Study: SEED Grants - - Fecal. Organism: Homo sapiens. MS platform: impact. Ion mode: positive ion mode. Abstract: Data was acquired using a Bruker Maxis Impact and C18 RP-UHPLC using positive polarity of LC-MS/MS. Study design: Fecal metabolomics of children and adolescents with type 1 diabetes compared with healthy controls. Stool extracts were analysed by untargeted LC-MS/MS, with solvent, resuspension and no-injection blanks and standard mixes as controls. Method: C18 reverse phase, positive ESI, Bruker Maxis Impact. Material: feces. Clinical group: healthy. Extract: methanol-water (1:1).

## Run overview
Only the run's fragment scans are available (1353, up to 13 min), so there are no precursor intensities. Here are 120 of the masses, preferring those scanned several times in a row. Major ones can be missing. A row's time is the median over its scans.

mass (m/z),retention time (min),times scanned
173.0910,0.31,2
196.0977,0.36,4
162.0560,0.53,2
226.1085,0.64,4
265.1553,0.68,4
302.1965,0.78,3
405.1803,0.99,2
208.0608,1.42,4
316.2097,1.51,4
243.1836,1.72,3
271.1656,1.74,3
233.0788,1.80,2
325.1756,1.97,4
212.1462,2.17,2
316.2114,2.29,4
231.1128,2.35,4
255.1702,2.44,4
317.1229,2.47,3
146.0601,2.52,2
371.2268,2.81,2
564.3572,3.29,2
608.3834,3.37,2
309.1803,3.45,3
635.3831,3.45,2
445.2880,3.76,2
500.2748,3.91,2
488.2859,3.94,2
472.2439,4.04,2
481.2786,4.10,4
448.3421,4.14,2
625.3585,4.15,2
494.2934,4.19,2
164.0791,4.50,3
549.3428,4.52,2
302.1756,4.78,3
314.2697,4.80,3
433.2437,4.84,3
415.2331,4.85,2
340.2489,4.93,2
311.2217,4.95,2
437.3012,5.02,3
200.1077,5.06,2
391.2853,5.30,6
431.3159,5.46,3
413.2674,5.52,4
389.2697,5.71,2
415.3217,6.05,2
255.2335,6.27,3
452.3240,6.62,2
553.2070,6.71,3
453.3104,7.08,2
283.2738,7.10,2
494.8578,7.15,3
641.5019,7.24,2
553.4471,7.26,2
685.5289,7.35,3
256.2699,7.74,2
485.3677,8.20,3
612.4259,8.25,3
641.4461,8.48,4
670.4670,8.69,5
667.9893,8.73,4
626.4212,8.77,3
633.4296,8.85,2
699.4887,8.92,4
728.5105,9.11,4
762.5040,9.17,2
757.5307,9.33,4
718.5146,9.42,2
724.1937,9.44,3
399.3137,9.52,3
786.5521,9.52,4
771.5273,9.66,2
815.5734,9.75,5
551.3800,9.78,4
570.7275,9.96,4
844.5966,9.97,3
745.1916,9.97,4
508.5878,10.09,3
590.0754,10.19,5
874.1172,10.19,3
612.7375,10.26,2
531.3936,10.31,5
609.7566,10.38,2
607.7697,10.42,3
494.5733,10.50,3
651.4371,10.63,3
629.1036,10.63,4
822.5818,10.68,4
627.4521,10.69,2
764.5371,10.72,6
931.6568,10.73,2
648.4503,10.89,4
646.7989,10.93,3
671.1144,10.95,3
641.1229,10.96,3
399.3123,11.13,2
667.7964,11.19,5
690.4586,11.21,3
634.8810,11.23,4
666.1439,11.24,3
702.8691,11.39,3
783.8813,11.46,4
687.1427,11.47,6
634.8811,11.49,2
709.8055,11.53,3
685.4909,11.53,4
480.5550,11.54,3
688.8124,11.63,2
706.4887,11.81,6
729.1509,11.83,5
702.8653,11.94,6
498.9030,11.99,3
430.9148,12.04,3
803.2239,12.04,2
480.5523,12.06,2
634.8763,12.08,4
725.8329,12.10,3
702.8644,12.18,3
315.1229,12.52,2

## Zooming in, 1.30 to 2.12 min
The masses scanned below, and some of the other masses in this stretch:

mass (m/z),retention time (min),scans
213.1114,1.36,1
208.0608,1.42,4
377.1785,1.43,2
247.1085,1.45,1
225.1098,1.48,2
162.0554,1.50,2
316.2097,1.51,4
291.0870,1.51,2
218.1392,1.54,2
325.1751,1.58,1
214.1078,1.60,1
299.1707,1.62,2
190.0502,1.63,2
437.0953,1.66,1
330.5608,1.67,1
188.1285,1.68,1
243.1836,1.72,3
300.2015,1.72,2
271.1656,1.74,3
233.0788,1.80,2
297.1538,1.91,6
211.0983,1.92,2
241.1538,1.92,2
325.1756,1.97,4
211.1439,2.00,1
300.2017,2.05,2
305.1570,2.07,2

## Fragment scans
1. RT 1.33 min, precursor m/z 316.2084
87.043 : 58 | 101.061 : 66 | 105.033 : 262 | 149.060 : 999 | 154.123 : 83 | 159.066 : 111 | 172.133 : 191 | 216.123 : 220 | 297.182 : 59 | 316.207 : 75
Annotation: [M+H]+ of C16H29NO5; a weak lead is COC(=O)CCC(=O)OCCN1C(C)(C)CC(O)CC1(C)C or something close to it. Confidence 0.52.
Annotated peaks: 216.123 C10H18NO4+; 172.133 C9H18NO2+; 159.066 C7H11O4+; 154.123 C9H16NO+; 149.060 C9H9O2+; 105.033 C7H5O+; 101.061 C5H9O2+; 87.043 C4H7O2+
Structure candidates for C16H29NO5 [M+H]+, most likely first: COC(=O)CCC(=O)OCCN1C(C)(C)CC(O)CC1(C)C: 0.41; C=C(CC(=O)OC)OOCCN1C(C)(C)CC(O)CC1(C)C: 0.07; COC(=O)CCC(=O)OCCN1C(C)(C)CCC(O)C1(C)C: 0.05; not listed: 0.47

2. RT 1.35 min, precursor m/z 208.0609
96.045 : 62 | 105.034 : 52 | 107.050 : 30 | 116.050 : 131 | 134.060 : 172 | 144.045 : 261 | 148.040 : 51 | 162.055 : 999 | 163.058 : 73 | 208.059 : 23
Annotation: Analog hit: 2-oxo-1,2,3,4-tetrahydroquinoline-4-carboxylic acid | O=C1CC(C(=O)O)c2ccccc2N1 | [M+H]+ | delta +15.9949 | +O. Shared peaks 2, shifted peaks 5. Ion C10H10NO4+, neutral C10H9NO4. Most simply an extra oxygen (hydroxylated or oxidized form), position undetermined. The link is tentative.
Annotated peaks: 208.059 C10H10NO4+ (precursor); 162.055 C9H8NO2+; 148.040 C8H6NO2+; 144.045 C9H6NO+; 134.060 C8H8NO+; 107.050 C7H7O+

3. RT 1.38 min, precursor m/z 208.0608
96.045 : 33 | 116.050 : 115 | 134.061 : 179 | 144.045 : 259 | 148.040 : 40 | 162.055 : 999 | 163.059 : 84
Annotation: The ion is C10H10NO4+. Confidence 1.00. Likely class: Indoles and derivatives.
Annotated peaks: 162.055 C9H8NO2+; 144.045 C9H6NO+; 134.061 C8H8NO+; 116.050 C8H6N+

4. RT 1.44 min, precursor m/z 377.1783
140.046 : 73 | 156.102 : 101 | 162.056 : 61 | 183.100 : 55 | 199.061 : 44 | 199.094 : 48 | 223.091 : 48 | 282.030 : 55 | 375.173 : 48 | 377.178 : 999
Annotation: No formula scored well. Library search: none.

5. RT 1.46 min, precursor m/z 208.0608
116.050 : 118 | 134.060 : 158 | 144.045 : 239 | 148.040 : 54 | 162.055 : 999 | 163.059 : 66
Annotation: The ion is C10H10NO4+. Confidence 1.00. Likely class: Indoles and derivatives.
Annotated peaks: 162.055 C9H8NO2+; 148.040 C8H6NO2+; 144.045 C9H6NO+; 134.060 C8H8NO+; 116.050 C8H6N+

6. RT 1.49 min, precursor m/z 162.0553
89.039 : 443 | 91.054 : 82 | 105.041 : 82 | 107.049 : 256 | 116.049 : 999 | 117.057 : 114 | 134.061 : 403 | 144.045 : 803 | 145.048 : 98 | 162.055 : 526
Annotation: The ion is C9H8NO2+. Confidence 1.00. Likely class: Quinolines and derivatives. May be an in-source fragment.
Annotated peaks: 162.055 C9H8NO2+ (precursor); 144.045 C9H6NO+; 134.061 C8H8NO+; 116.049 C8H6N+; 107.049 C7H7O+; 91.054 C7H7+; 89.039 C7H5+

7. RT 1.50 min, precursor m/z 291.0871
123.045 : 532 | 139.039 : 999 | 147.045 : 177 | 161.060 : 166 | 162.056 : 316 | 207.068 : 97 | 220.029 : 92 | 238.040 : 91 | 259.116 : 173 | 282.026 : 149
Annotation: [M+H]+ of C15H14O6; a weak lead is epicatechin, Oc1cc(O)c2c(c1)OC(c1ccc(O)c(O)c1)C(O)C2 or something close to it. Confidence 0.58. Likely class: Flavonoids.
Annotated peaks: 161.060 C10H9O2+; 147.045 C9H7O2+; 139.039 C7H7O3+; 123.045 C7H7O2+
Structure candidates for C15H14O6 [M+H]+, most likely first: epicatechin, Oc1cc(O)c2c(c1)OC(c1ccc(O)c(O)c1)C(O)C2: 0.38; not listed: 0.62

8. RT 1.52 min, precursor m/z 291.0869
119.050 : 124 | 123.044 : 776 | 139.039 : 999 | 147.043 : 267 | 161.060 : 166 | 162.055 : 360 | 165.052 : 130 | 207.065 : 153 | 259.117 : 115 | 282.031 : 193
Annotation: [M+H]+ of C15H14O6; a weak lead is epicatechin, Oc1cc(O)c2c(c1)OC(c1ccc(O)c(O)c1)C(O)C2 or something close to it. Confidence 0.70. Likely class: Flavonoids.
Annotated peaks: 207.065 C11H11O4+; 161.060 C10H9O2+; 147.043 C9H7O2+; 139.039 C7H7O3+; 123.044 C7H7O2+; 119.050 C8H7O+
Structure candidates for C15H14O6 [M+H]+, most likely first: epicatechin, Oc1cc(O)c2c(c1)OC(c1ccc(O)c(O)c1)C(O)C2: 0.38; 3`,4,4`,5,7-Pentahydroxyflavan, Oc1cc(O)c2c(c1)OC(c1ccc(O)c(O)c1)CC2O: 0.04; not listed: 0.58

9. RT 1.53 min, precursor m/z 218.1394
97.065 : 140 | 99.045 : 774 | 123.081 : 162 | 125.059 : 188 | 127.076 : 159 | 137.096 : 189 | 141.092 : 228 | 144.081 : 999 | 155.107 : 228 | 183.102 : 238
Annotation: Ion C10H20NO4+, likely [M+NH4]+ of C10H16O4; structure open. Confidence 0.97.
Annotated peaks: 183.102 C10H15O3+; 155.107 C9H15O2+; 141.092 C8H13O2+; 137.096 C9H13O+; 127.076 C7H11O2+; 125.059 C7H9O2+; 123.081 C8H11O+; 99.045 C5H7O2+; 97.065 C6H9O+
Structure candidates for C10H16O4 [M+NH4]+, most likely first: 6,9-dioxo-decanoic acid, CC(=O)CCC(=O)CCCCC(=O)O: 0.32; 4-acetyl-4-hydroxyoctane-2,7-dione, CC(=O)CCC(O)(CC(C)=O)C(C)=O: 0.03; not listed: 0.65

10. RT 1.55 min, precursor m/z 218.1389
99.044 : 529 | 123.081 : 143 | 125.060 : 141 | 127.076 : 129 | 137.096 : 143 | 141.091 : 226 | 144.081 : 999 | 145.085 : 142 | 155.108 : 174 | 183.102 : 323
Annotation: Ion C10H20NO4+, likely [M+NH4]+ of C10H16O4; structure open. Confidence 0.98.
Annotated peaks: 183.102 C10H15O3+; 155.108 C9H15O2+; 141.091 C8H13O2+; 137.096 C9H13O+; 127.076 C7H11O2+; 125.060 C7H9O2+; 123.081 C8H11O+; 99.044 C5H7O2+
Structure candidates for C10H16O4 [M+NH4]+, most likely first: 6,9-dioxo-decanoic acid, CC(=O)CCC(=O)CCCCC(=O)O: 0.32; 4-acetyl-4-hydroxyoctane-2,7-dione, CC(=O)CCC(O)(CC(C)=O)C(C)=O: 0.03; not listed: 0.65

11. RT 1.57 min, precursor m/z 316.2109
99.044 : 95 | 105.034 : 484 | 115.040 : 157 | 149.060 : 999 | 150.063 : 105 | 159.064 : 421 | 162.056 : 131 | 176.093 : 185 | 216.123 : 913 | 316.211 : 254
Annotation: [M+H]+ of C16H29NO5; a weak lead is COC(=O)CCC(=O)OCCN1C(C)(C)CC(O)CC1(C)C or something close to it. Confidence 0.52.
Annotated peaks: 316.211 C16H30NO5+ (precursor); 216.123 C10H18NO4+; 176.093 C7H14NO4+; 162.056 C9H8NO2+; 159.064 C7H11O4+; 149.060 C9H9O2+; 115.040 C5H7O3+; 105.034 C7H5O+; 99.044 C5H7O2+
Structure candidates for C16H29NO5 [M+H]+, most likely first: COC(=O)CCC(=O)OCCN1C(C)(C)CC(O)CC1(C)C: 0.41; C=C(CC(=O)OC)OOCCN1C(C)(C)CC(O)CC1(C)C: 0.07; COC(=O)CCC(=O)OCCN1C(C)(C)CCC(O)C1(C)C: 0.05; not listed: 0.47

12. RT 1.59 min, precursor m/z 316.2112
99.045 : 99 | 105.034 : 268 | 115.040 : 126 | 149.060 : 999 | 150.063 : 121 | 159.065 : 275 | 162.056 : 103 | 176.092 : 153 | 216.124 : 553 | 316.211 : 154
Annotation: [M+H]+ of C16H29NO5; a weak lead is COC(=O)CCC(=O)OCCN1C(C)(C)CC(O)CC1(C)C or something close to it. Confidence 0.52.
Annotated peaks: 316.211 C16H30NO5+ (precursor); 216.124 C10H18NO4+; 176.092 C7H14NO4+; 162.056 C9H8NO2+; 159.065 C7H11O4+; 149.060 C9H9O2+; 115.040 C5H7O3+; 105.034 C7H5O+; 99.045 C5H7O2+
Structure candidates for C16H29NO5 [M+H]+, most likely first: COC(=O)CCC(=O)OCCN1C(C)(C)CC(O)CC1(C)C: 0.41; C=C(CC(=O)OC)OOCCN1C(C)(C)CC(O)CC1(C)C: 0.07; COC(=O)CCC(=O)OCCN1C(C)(C)CCC(O)C1(C)C: 0.05; not listed: 0.47

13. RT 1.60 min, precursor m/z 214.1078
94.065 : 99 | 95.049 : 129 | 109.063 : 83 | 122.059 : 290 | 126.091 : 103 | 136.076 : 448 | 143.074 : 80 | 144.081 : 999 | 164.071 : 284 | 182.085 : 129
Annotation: Tentative composition C10H16NO4+. Confidence 0.80.
Annotated peaks: 164.071 C9H10NO2+; 136.076 C8H10NO+; 126.091 C7H12NO+; 122.059 C7H8NO+; 95.049 C6H7O+; 94.065 C6H8N+

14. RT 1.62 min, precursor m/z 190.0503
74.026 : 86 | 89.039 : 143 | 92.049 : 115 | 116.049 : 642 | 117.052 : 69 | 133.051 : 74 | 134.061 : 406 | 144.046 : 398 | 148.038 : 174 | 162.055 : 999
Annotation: Reads as metal adduct ion. Confidence 0.68.

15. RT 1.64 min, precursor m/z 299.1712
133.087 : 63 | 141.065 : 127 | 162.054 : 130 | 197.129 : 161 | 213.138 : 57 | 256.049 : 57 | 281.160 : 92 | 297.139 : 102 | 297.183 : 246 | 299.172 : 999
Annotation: Precursor loses H2O to 281.160. No formula scored well. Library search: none.

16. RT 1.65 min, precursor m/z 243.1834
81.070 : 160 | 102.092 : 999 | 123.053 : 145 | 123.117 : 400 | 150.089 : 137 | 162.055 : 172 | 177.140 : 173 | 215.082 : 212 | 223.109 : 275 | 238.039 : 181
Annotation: Fragments with one fitting formula: 81.070 C6H9+. No formula scored well. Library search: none.

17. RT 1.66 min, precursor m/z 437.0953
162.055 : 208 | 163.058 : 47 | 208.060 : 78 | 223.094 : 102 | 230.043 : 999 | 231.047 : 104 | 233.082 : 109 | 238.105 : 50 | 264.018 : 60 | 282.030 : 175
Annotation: Tentative composition C20H18N2NaO8+. Confidence 0.87.
Annotated peaks: 233.082 C13H13O4+; 230.043 C10H9NNaO4+; 162.055 C9H8NO2+

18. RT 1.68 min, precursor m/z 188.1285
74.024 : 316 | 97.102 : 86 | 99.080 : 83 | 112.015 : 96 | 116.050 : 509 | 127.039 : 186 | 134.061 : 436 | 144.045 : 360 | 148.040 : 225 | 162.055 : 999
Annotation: Tentative composition C9H18NO3+. The call may need more than this one scan. Much of the strong signal is not assigned to this ion.

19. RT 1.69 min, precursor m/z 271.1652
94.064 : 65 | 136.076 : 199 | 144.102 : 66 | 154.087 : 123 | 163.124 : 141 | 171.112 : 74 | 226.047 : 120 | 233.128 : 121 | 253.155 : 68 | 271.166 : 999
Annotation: Tentative composition C13H23N2O4+. Confidence 0.70.
Annotated peaks: 271.166 C13H23N2O4+ (precursor); 253.155 C13H21N2O3+; 171.112 C8H15N2O2+; 163.124 C10H15N2+; 154.087 C8H12NO2+; 144.102 C7H14NO2+; 136.076 C8H10NO+; 94.064 C6H8N+

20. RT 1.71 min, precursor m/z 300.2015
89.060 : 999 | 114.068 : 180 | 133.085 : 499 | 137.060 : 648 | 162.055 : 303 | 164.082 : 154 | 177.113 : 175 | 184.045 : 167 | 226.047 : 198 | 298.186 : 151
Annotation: Fragments with one fitting formula: 89.060 C4H9O2+. Commonly read as 89.060 (polyethylene glycol unit), though other structures fit. No formula scored well. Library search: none.

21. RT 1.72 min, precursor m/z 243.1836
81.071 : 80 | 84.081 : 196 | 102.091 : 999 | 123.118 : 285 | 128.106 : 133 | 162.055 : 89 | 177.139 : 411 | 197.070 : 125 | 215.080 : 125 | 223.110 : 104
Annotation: Fragments with one fitting formula: 123.118 C9H15+, 84.081 C5H10N+, 81.071 C6H9+. Commonly read as 84.081 (lysine or pipecolate immonium), though other structures fit. No formula scored well. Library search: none.

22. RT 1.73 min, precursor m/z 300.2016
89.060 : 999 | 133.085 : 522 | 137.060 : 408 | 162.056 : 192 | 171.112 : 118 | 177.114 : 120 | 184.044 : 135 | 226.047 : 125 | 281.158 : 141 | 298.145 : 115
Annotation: Fragments with one fitting formula: 89.060 C4H9O2+. Commonly read as 89.060 (polyethylene glycol unit), though other structures fit. No formula scored well. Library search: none.

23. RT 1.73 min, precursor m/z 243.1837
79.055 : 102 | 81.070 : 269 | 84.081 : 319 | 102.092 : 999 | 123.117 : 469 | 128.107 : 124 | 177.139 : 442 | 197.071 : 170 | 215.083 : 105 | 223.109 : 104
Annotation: Fragments with one fitting formula: 84.081 C5H10N+, 79.055 C6H7+. Commonly read as 84.081 (lysine or pipecolate immonium), though other structures fit. No formula scored well. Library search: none.

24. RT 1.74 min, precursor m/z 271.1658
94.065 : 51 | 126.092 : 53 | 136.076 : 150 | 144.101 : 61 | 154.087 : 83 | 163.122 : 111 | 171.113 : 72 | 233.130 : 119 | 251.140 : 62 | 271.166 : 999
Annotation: Tentative formulas, best first: C13H23N2O4+, score 0.89. If right, neutral C13H22N2O4, [M+H]+. If C13H23N2O4+: assigned product ions: 171.113 C8H15N2O2+, 163.122 C10H15N2+, 154.087 C8H12NO2+, 144.101 C7H14NO2+, 136.076 C8H10NO+, 126.092 C7H12NO+, 94.065 C6H8N+. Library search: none.

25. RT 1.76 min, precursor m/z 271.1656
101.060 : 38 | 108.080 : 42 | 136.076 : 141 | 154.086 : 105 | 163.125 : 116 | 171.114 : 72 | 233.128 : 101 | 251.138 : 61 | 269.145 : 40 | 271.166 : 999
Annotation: Tentative formulas, best first: C13H23N2O4+, score 0.90. If right, neutral C13H22N2O4, [M+H]+. If C13H23N2O4+: fragments: 171.114 C8H15N2O2+, 163.125 C10H15N2+, 154.086 C8H12NO2+, 136.076 C8H10NO+, 108.080 C7H10N+, 101.060 C5H9O2+. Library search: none.

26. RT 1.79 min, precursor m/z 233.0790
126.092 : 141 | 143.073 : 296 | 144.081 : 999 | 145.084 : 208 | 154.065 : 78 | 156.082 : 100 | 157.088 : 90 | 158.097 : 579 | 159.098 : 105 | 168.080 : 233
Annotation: The ion is C11H14NaO4+. This ion alone may not settle the call. Much of the strong signal is not assigned to this ion.

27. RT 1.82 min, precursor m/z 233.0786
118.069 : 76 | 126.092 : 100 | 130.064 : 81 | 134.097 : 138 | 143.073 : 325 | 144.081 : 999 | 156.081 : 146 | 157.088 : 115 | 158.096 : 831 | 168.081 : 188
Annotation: The ion is C11H14NaO4+. This ion alone may not settle the call. Much of the strong signal is not assigned to this ion.

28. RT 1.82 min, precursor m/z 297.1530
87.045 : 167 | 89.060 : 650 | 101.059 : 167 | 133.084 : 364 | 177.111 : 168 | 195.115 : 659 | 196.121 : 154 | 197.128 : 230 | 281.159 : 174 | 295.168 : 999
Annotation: Fragments with one fitting formula: 89.060 C4H9O2+, 87.045 C4H7O2+. Commonly read as 89.060 (polyethylene glycol unit), though other structures fit. No formula scored well. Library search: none.

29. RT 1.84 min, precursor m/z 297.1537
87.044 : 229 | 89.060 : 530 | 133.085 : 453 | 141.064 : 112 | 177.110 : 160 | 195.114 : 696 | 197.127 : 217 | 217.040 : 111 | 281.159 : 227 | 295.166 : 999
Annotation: Fragments with one fitting formula: 89.060 C4H9O2+, 87.044 C4H7O2+. Commonly read as 89.060 (polyethylene glycol unit), though other structures fit. No formula scored well. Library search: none.

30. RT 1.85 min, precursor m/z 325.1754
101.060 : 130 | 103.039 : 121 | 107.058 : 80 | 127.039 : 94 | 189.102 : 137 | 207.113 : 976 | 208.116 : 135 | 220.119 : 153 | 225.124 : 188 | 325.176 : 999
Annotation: Fragments with one fitting formula: 103.039 C4H7O3+. Tentative formulas, best first: C16H25N2O5+, score 0.48. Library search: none.

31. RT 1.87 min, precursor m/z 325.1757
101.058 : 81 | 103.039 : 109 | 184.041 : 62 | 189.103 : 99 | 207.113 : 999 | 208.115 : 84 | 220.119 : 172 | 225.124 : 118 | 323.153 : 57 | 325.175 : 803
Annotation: Tentative formulas, best first: C16H25N2O5+, score 0.54. If right, neutral C16H24N2O5, [M+H]+. If C16H25N2O5+: assigned product ions: 225.124 C11H17N2O3+, 220.119 C9H18NO5+, 207.113 C11H15N2O2+, 189.103 C11H13N2O+, 103.039 C4H7O3+. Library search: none.

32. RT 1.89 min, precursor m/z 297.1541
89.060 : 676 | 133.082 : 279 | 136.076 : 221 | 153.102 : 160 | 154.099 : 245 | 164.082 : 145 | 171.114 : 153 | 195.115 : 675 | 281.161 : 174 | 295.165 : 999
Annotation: Fragments with one fitting formula: 89.060 C4H9O2+. Commonly read as 89.060 (polyethylene glycol unit), though other structures fit. No formula scored well. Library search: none.

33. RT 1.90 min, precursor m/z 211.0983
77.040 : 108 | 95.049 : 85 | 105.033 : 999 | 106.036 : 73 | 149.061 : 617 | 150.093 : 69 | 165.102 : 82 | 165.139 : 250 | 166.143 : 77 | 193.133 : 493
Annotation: Tentatively 2-(2-Hydroxyethoxy)ethyl benzoate, O=C(OCCOCCO)c1ccccc1 (C11H14O4, [M+H]+). Confidence 0.70. Likely class: Benzene and substituted derivatives. This scan alone may not settle the call.
Annotated peaks: 149.061 C9H9O2+; 105.033 C7H5O+; 95.049 C6H7O+; 77.040 C6H5+
Structure candidates for C11H14O4 [M+H]+, most likely first: 2-(2-Hydroxyethoxy)ethyl benzoate, O=C(OCCOCCO)c1ccccc1: 0.70; not listed: 0.30

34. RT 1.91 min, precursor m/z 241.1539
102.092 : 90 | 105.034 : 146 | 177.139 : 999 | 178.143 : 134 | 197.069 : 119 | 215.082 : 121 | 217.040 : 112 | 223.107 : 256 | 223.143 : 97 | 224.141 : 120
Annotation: Precursor loses CH2O2 + H2O to 177.139. Tentative formulas, best first: C12H21N2O3+, score 0.62. If right, neutral C12H20N2O3, [M+H]+. If C12H21N2O3+: fragment formulas: 223.143 C12H19N2O2+, 177.139 C11H17N2+, 105.034 C7H5O+, 102.092 C5H12NO+. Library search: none.

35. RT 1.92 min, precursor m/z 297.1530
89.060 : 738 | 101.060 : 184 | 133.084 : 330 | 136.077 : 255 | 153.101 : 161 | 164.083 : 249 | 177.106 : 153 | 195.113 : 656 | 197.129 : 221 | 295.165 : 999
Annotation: Fragments with one fitting formula: 89.060 C4H9O2+. Commonly read as 89.060 (polyethylene glycol unit), though other structures fit. No formula scored well. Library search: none.

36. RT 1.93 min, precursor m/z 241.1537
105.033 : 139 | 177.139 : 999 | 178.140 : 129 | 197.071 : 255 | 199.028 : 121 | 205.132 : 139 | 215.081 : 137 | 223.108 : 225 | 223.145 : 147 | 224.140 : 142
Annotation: Precursor loses H2O to 223.145, 2 H2O to 205.132, CH2O2 + H2O to 177.139. Tentative formulas, best first: C12H21N2O3+, score 0.76. If right, neutral C12H20N2O3, [M+H]+. If C12H21N2O3+: assigned ions: 223.145 C12H19N2O2+, 205.132 C12H17N2O+, 177.139 C11H17N2+, 105.033 C7H5O+. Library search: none.

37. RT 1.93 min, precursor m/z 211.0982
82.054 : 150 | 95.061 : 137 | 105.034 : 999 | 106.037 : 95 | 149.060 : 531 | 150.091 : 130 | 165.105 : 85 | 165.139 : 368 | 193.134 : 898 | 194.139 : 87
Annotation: Tentative composition C11H15O4+. This scan alone may not settle the call. Much of the strong signal is not assigned to this ion.

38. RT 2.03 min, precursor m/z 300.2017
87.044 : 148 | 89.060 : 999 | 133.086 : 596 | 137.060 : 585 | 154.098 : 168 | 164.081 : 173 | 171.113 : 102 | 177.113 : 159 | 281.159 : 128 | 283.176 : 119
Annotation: [M+NH4]+ of C12H26O7, probably Hexaethylene glycol, OCCOCCOCCOCCOCCOCCO. This scan alone may not settle the call. Confidence 0.78.
Annotated peaks: 283.176 C12H27O7+; 137.060 C8H9O2+; 133.086 C6H13O3+ (piece *CCOCCOCCO); 89.060 C4H9O2+ (piece *CCOCCO); 87.044 C4H7O2+
Structure candidates for C12H26O7 [M+NH4]+, most likely first: Hexaethylene glycol, OCCOCCOCCOCCOCCOCCO: 0.78; not listed: 0.22

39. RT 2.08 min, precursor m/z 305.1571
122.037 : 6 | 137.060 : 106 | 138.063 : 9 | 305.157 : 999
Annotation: Comes out with scan 38, and the two masses fit one molecule, C12H26O7, as [M+NH4]+ there and [M+Na]+ here. [M+Na]+ of C12H26O7, probably Hexaethylene glycol, OCCOCCOCCOCCOCCOCCO. This ion alone may not settle the call. Confidence 0.76.
Annotated peaks: 305.157 C12H26NaO7+ (precursor); 137.060 C8H9O2+

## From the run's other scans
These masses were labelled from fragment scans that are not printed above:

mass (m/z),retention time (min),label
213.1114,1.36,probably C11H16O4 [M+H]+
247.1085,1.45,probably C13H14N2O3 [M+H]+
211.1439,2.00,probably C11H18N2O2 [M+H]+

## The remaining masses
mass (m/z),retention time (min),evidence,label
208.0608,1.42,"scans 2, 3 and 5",probably C10H9NO4 [M+H]+
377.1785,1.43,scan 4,no label
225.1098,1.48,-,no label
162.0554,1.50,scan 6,C9H8NO2+
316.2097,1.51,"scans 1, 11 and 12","tentatively COC(=O)CCC(=O)OCCN1C(C)(C)CC(O)CC1(C)C or an isomer, C16H29NO5 [M+H]+, usually a lab contaminant"
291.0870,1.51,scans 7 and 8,"tentatively epicatechin or an isomer, C15H14O6 [M+H]+"
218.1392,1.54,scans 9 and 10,probably C10H16O4 [M+NH4]+
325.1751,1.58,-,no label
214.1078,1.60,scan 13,tentatively C10H16NO4+
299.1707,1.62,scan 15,no label
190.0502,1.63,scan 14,probably a metal adduct ion
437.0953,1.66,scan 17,tentatively C20H18N2NaO8+
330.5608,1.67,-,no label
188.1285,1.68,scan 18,tentatively C9H18NO3+ (the spectrum may be mixed)
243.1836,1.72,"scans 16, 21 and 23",no label
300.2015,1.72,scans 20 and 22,no label
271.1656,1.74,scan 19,tentatively C13H23N2O4+
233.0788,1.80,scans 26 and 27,probably C11H14NaO4+ (the spectrum may be mixed)
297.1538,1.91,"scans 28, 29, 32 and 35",no label
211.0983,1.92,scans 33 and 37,"tentatively 2-(2-Hydroxyethoxy)ethyl benzoate, C11H14O4 [M+H]+, usually a lab contaminant"
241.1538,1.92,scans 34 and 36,no label
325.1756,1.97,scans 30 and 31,no label
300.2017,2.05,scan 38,"likely Hexaethylene glycol, C12H26O7 [M+NH4]+, usually a lab contaminant"
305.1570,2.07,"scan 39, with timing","probably [M+Na]+ of the molecule that gives 300.2017 (likely Hexaethylene glycol), usually a lab contaminant"

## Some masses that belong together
- At 2.05 min, 2 masses probably come from one molecule, likely Hexaethylene glycol (C12H26O7), usually a lab contaminant: 300.2017 [M+NH4]+ and 305.1570 [M+Na]+.